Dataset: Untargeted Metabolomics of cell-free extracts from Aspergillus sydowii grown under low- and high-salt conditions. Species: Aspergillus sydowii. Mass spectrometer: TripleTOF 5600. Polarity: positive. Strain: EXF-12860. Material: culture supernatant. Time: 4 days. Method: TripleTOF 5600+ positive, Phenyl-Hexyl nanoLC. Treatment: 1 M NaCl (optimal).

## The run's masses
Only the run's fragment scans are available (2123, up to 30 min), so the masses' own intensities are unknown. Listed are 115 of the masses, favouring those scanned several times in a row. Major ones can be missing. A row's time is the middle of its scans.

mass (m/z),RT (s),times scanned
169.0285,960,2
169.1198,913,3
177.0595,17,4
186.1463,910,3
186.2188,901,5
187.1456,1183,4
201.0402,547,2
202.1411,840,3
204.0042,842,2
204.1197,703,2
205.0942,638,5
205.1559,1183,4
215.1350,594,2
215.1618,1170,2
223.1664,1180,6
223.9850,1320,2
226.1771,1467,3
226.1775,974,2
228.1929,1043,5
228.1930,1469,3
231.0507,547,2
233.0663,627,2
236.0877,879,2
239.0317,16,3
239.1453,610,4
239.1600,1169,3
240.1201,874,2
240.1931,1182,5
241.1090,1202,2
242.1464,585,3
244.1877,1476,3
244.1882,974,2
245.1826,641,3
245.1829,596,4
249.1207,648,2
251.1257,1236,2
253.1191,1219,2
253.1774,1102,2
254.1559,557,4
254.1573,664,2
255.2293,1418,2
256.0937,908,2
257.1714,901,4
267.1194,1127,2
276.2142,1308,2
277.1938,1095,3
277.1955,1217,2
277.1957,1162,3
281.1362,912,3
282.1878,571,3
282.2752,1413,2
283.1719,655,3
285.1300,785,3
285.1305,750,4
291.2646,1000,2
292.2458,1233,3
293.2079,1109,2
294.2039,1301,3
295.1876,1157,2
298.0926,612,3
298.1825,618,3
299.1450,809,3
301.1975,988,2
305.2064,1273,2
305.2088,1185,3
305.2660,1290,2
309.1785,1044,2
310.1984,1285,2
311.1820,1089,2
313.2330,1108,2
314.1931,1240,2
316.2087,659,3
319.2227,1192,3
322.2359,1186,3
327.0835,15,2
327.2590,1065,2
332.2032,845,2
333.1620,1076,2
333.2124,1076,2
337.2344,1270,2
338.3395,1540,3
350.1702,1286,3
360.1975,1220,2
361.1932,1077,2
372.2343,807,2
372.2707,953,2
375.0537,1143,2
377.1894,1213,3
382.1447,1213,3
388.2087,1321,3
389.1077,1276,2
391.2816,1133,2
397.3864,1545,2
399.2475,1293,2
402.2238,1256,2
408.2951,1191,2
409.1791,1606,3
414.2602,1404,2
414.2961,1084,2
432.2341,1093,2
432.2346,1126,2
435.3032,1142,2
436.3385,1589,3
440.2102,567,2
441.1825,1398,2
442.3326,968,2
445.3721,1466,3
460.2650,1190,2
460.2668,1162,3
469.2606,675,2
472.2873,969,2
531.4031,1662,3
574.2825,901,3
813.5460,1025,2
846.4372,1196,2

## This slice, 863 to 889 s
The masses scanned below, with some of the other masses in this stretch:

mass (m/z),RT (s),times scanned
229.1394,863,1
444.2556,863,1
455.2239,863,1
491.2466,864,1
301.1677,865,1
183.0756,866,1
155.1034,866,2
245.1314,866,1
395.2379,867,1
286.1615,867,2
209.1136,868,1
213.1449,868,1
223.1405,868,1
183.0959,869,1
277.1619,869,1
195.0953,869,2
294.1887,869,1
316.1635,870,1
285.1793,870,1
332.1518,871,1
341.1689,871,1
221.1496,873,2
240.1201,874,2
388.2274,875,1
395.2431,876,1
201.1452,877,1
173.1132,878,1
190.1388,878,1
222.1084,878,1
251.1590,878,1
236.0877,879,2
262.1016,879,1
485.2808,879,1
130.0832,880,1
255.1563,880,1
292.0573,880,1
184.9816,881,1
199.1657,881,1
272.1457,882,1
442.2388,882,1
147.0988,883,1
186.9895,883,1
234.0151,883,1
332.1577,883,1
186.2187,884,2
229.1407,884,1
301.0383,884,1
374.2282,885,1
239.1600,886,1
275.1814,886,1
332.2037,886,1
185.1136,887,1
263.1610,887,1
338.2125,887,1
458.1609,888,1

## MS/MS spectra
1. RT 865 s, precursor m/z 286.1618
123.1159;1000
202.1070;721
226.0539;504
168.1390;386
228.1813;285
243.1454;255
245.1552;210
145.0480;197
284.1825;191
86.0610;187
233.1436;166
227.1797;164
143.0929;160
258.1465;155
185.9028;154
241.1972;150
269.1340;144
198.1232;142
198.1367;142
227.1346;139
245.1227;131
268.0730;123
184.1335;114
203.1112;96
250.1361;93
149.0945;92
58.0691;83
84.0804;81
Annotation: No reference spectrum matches. No formula scored well. Neutral losses: NH3 to 269.1340. By mass alone: 86.0610 C4H8NO+, 84.0804 C5H10N+.

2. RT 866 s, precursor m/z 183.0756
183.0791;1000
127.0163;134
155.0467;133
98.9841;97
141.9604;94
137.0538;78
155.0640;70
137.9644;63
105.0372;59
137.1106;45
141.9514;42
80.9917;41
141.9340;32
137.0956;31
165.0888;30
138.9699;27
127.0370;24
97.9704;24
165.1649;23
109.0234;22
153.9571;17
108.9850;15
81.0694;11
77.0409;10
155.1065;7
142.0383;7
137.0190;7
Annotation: Best ion formula, uncertain: C11H12NaO+. Another ion of the same compound would help confirm this.

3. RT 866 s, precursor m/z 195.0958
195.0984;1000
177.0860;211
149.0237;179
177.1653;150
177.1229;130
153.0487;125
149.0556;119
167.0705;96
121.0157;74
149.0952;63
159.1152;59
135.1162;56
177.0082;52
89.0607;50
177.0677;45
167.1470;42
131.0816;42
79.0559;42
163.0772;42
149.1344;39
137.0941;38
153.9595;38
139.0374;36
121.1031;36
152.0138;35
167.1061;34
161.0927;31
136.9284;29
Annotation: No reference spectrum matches. No formula scored well. Neutral losses: H2O to 177.0860, C3H6 to 153.0487, C2H6O to 149.0556, CH2O2 + H2O to 131.0816. By mass alone: 121.1031 C9H13+, 79.0559 C6H7+.

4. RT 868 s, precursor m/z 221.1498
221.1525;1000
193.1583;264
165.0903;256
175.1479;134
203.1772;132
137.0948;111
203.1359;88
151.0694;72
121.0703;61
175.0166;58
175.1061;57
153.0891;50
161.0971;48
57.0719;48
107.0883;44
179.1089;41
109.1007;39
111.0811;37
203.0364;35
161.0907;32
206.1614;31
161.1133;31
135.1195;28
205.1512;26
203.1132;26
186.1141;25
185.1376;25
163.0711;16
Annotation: Best ion formula, uncertain: C12H22NaO2+. Another ion of the same compound would help confirm this.
Assigned peaks: 221.1525 C12H22NaO2+ (precursor) | 193.1583 C11H22NaO+ (loss of CO) | 165.0903 C8H14NaO2+ (loss of C4H8) | 153.0891 C7H14NaO2+ (loss of C5H8) | 111.0811 C7H11O+

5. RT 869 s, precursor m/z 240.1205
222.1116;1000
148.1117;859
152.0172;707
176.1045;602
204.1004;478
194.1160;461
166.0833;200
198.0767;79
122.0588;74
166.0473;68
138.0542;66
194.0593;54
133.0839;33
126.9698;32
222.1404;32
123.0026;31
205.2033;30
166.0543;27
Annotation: Likely formula C12H17NO4 ([M+H]+, ion C12H18NO4+).
Assigned peaks: 222.1116 C12H16NO3+ (loss of H2O) | 204.1004 C12H14NO2+ (loss of 2 H2O) | 198.0767 C9H12NO4+ (loss of C3H6) | 194.1160 C11H16NO2+ (loss of CH2O2) | 148.1117 C10H14N+ (loss of C2H4O4) | 138.0542 C7H8NO2+ | 122.0588 C7H8NO+

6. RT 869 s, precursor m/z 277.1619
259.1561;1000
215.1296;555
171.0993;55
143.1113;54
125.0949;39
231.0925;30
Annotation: Likely formula C13H24O6 ([M+H]+, ion C13H25O6+).
Candidates for C13H24O6 [M+H]+, with the chance of each: bis(2-hydroxyethyl) nonanedioate, O=C(CCCCCCCC(=O)OCCO)OCCO 0.48 | 9-[2-(2-hydroxyethoxy)ethoxy]-9-oxononanoic acid, O=C(O)CCCCCCCC(=O)OCCOCCO 0.10 | other 0.42
Assigned peaks: 259.1561 C13H23O5+ (loss of H2O) | 215.1296 C11H19O4+ (loss of C2H6O2)

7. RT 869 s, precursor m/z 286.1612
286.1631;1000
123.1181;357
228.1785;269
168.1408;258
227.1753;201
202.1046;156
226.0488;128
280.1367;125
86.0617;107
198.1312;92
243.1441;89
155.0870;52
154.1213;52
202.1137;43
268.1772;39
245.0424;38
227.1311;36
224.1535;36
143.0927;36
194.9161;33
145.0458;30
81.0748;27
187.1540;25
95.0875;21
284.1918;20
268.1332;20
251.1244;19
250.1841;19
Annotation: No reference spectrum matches. No formula scored well. Neutral losses: C5H8O4 to 154.1213. By mass alone: 123.1181 C9H15+, 95.0875 C7H11+, 86.0617 C4H8NO+.

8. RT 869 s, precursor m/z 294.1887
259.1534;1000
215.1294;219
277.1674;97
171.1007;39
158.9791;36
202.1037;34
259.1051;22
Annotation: Appears at about the same time as scan 6, and the two masses fit one molecule, C13H24O6, as [M+H]+ there and [M+NH4]+ here. The ion is then C13H28NO6+.
Candidates for C13H24O6 [M+NH4]+, with the chance of each: bis(2-hydroxyethyl) nonanedioate, O=C(CCCCCCCC(=O)OCCO)OCCO 0.43 | 9-[2-(2-hydroxyethoxy)ethoxy]-9-oxononanoic acid, O=C(O)CCCCCCCC(=O)OCCOCCO 0.18 | bis(2-hydroxyethyl) 2,2-di(propan-2-yl)propanedioate, CC(C)C(C(=O)OCCO)(C(=O)OCCO)C(C)C 0.07 | other 0.32
Assigned peaks: 277.1674 C13H25O6+ (loss of NH3) | 259.1534 C13H23O5+ (loss of H2O + NH3) | 215.1294 C11H19O4+

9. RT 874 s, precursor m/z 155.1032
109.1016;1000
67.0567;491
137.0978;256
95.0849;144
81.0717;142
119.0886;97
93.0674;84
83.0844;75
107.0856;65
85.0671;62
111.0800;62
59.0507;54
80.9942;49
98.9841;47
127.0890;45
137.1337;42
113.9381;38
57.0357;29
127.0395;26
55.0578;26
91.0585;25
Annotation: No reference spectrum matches. No formula scored well. By mass alone: 83.0844 C6H11+.

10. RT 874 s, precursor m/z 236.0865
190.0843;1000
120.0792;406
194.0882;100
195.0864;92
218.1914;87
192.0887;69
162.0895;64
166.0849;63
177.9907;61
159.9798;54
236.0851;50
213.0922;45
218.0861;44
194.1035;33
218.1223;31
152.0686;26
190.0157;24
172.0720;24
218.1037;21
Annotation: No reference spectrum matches. Tentative formulas, best first: C7H14N3O6+, score 0.70. The first would be C7H13N3O6 as [M+H]+.

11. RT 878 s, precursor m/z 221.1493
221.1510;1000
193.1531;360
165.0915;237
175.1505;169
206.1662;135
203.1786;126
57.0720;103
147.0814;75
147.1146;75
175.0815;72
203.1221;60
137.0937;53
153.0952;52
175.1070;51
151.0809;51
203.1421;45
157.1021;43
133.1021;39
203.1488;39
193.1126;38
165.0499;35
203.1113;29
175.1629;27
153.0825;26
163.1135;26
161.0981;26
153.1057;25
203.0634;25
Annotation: Best ion formula, uncertain: C12H22NaO2+. Another ion of the same compound would help confirm this.

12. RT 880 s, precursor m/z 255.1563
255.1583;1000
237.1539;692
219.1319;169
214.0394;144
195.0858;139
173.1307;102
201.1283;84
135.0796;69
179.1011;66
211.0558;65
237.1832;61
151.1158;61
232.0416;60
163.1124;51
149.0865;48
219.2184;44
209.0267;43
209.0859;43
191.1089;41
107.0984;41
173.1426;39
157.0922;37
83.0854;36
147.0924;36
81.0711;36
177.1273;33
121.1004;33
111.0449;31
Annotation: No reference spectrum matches. No formula scored well. By mass alone: 83.0854 C6H11+, 81.0711 C6H9+.

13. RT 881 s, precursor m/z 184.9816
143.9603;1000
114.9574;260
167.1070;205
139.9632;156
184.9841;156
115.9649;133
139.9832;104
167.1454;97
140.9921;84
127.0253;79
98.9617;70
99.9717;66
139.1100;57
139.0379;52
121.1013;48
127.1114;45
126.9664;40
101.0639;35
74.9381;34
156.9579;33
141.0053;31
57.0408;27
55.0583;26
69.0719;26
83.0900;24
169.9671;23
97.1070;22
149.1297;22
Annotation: Likely inorganic or metal-containing ion.

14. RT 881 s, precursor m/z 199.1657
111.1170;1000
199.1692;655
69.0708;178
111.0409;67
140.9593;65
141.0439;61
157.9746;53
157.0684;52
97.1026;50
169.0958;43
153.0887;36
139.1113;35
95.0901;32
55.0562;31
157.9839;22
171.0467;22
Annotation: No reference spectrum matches. No formula scored well.

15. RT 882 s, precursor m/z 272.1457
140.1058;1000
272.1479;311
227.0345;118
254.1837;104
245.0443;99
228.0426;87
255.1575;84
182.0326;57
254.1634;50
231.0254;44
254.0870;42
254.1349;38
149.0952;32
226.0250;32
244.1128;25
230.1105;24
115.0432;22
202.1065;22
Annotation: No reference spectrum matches. Tentative formulas, best first: C13H22NO5+, score 0.14. Neutral losses: C5H8O4 to 140.1058.

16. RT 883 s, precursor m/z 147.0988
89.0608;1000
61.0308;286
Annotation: Best ion formula, uncertain: C7H15O3+.
Assigned peaks: 89.0608 C4H9O2+ (loss of C3H6O)

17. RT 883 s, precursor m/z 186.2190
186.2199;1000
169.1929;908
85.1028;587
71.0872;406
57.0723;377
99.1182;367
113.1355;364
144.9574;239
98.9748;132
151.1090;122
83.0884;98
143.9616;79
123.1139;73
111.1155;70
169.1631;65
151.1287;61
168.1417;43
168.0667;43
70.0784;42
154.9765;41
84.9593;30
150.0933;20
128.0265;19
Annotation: Best ion formula, uncertain: C12H28N+. This scan alone may not settle the call.

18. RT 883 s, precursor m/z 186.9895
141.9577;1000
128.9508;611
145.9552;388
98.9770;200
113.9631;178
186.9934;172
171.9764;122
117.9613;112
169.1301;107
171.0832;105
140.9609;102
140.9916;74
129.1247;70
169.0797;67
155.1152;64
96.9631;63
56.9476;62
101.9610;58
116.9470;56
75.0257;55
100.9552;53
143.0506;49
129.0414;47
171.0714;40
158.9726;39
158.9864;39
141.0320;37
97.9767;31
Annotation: Likely inorganic or metal-containing ion.

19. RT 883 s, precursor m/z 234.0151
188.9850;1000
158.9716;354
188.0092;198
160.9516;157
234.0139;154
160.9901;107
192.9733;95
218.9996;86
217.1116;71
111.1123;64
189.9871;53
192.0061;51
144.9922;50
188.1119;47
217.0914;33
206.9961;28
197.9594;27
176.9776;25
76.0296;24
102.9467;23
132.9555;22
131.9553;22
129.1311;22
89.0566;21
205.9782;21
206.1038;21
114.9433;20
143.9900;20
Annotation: Likely inorganic or metal-containing ion. This scan alone may not settle the call.

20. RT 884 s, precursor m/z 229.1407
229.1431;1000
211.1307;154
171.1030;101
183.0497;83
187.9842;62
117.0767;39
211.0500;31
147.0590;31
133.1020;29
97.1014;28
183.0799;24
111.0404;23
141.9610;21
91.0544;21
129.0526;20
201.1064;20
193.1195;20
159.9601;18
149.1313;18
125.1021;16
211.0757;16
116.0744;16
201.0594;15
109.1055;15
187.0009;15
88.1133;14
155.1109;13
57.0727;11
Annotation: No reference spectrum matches. No formula scored well. Neutral losses: H2O to 211.1307, 2 H2O to 193.1195. By mass alone: 88.1133 C5H14N+.

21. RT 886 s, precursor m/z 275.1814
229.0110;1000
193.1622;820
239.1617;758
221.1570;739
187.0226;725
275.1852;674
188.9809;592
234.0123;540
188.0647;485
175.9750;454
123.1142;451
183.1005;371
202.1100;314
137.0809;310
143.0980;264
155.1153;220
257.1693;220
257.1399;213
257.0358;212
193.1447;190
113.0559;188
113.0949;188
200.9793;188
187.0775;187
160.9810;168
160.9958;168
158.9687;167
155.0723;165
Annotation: Best ion formula, uncertain: C14H27O5+. Another ion of the same compound would help confirm this. Much of the strong signal is not assigned to this ion.

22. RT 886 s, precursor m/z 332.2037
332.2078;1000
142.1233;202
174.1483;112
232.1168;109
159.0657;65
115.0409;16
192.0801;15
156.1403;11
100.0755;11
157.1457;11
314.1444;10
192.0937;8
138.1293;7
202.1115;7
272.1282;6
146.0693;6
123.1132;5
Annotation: Best ion formula, uncertain: C16H30NO6+.
Assigned peaks: 332.2078 C16H30NO6+ (precursor) | 232.1168 C10H18NO5+ | 174.1483 C9H20NO2+ | 159.0657 C7H11O4+ | 156.1403 C9H18NO+ | 142.1233 C8H16NO+ | 115.0409 C5H7O3+ | 100.0755 C5H10NO+

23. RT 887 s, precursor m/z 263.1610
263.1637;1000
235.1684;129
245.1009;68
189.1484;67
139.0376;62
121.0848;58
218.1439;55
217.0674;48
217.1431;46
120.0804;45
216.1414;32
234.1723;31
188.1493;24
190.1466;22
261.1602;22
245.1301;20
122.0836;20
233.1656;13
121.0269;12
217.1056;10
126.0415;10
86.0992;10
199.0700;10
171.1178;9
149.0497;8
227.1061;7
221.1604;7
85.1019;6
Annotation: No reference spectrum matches. No formula scored well. Neutral losses: CO to 235.1684. By mass alone: 121.0848 C5H13O3+.

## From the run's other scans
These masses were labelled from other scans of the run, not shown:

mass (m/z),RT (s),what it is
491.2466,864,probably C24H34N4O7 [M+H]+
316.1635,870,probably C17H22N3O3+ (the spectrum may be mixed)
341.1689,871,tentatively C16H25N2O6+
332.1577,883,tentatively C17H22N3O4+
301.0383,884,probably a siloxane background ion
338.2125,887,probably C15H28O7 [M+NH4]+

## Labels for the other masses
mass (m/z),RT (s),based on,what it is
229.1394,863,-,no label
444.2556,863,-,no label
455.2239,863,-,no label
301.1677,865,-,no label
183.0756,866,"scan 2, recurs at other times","tentatively C11H12NaO+ (perhaps background, or a peak's tail)"
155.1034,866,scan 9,no label
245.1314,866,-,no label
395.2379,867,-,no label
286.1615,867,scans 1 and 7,no label
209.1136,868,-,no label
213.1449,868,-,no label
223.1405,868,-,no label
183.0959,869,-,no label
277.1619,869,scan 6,probably C13H24O6 [M+H]+
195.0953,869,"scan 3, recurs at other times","no label (perhaps background, or a peak's tail)"
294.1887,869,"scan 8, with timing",probably [M+NH4]+ of the molecule that gives 277.1619 (C13H24O6)
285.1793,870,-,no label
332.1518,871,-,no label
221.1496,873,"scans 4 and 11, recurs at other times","tentatively C12H22NaO2+ (perhaps background, or a peak's tail)"
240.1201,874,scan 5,probably C12H17NO4 [M+H]+
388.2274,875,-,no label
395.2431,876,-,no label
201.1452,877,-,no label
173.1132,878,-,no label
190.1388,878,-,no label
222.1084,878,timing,probably [M+H-H2O]+ of the molecule that gives 240.1201 (C12H17NO4)
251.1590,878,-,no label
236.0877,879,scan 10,no label
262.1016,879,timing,probably [M+Na]+ of the molecule that gives 240.1201 (C12H17NO4)
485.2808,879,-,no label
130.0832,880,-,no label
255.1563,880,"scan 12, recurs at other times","no label (perhaps background, or a peak's tail)"
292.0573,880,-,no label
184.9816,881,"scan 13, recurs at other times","probably an inorganic or metal-containing ion (perhaps background, or a peak's tail)"
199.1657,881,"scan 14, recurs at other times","no label (perhaps background, or a peak's tail)"
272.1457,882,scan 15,no label
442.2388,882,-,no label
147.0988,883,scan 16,tentatively C7H15O3+
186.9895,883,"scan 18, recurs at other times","probably an inorganic or metal-containing ion (perhaps background, or a peak's tail)"
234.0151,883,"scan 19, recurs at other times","probably an inorganic or metal-containing ion (perhaps background, or a peak's tail)"
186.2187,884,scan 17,tentatively C12H28N+
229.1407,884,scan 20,no label
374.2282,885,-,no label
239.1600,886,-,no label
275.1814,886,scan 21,tentatively C14H27O5+ (the spectrum may be mixed)
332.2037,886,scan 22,tentatively C16H30NO6+
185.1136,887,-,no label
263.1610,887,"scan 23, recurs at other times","no label (perhaps background, or a peak's tail)"
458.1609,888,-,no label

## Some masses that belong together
- At 869 s, 2 masses probably come from one molecule, C13H24O6: 277.1619 [M+H]+ and 294.1887 [M+NH4]+.
- At 874 s, 3 masses probably come from one molecule, C12H17NO4: 240.1201 [M+H]+, 262.1016 [M+Na]+ and 222.1084 [M+H-H2O]+.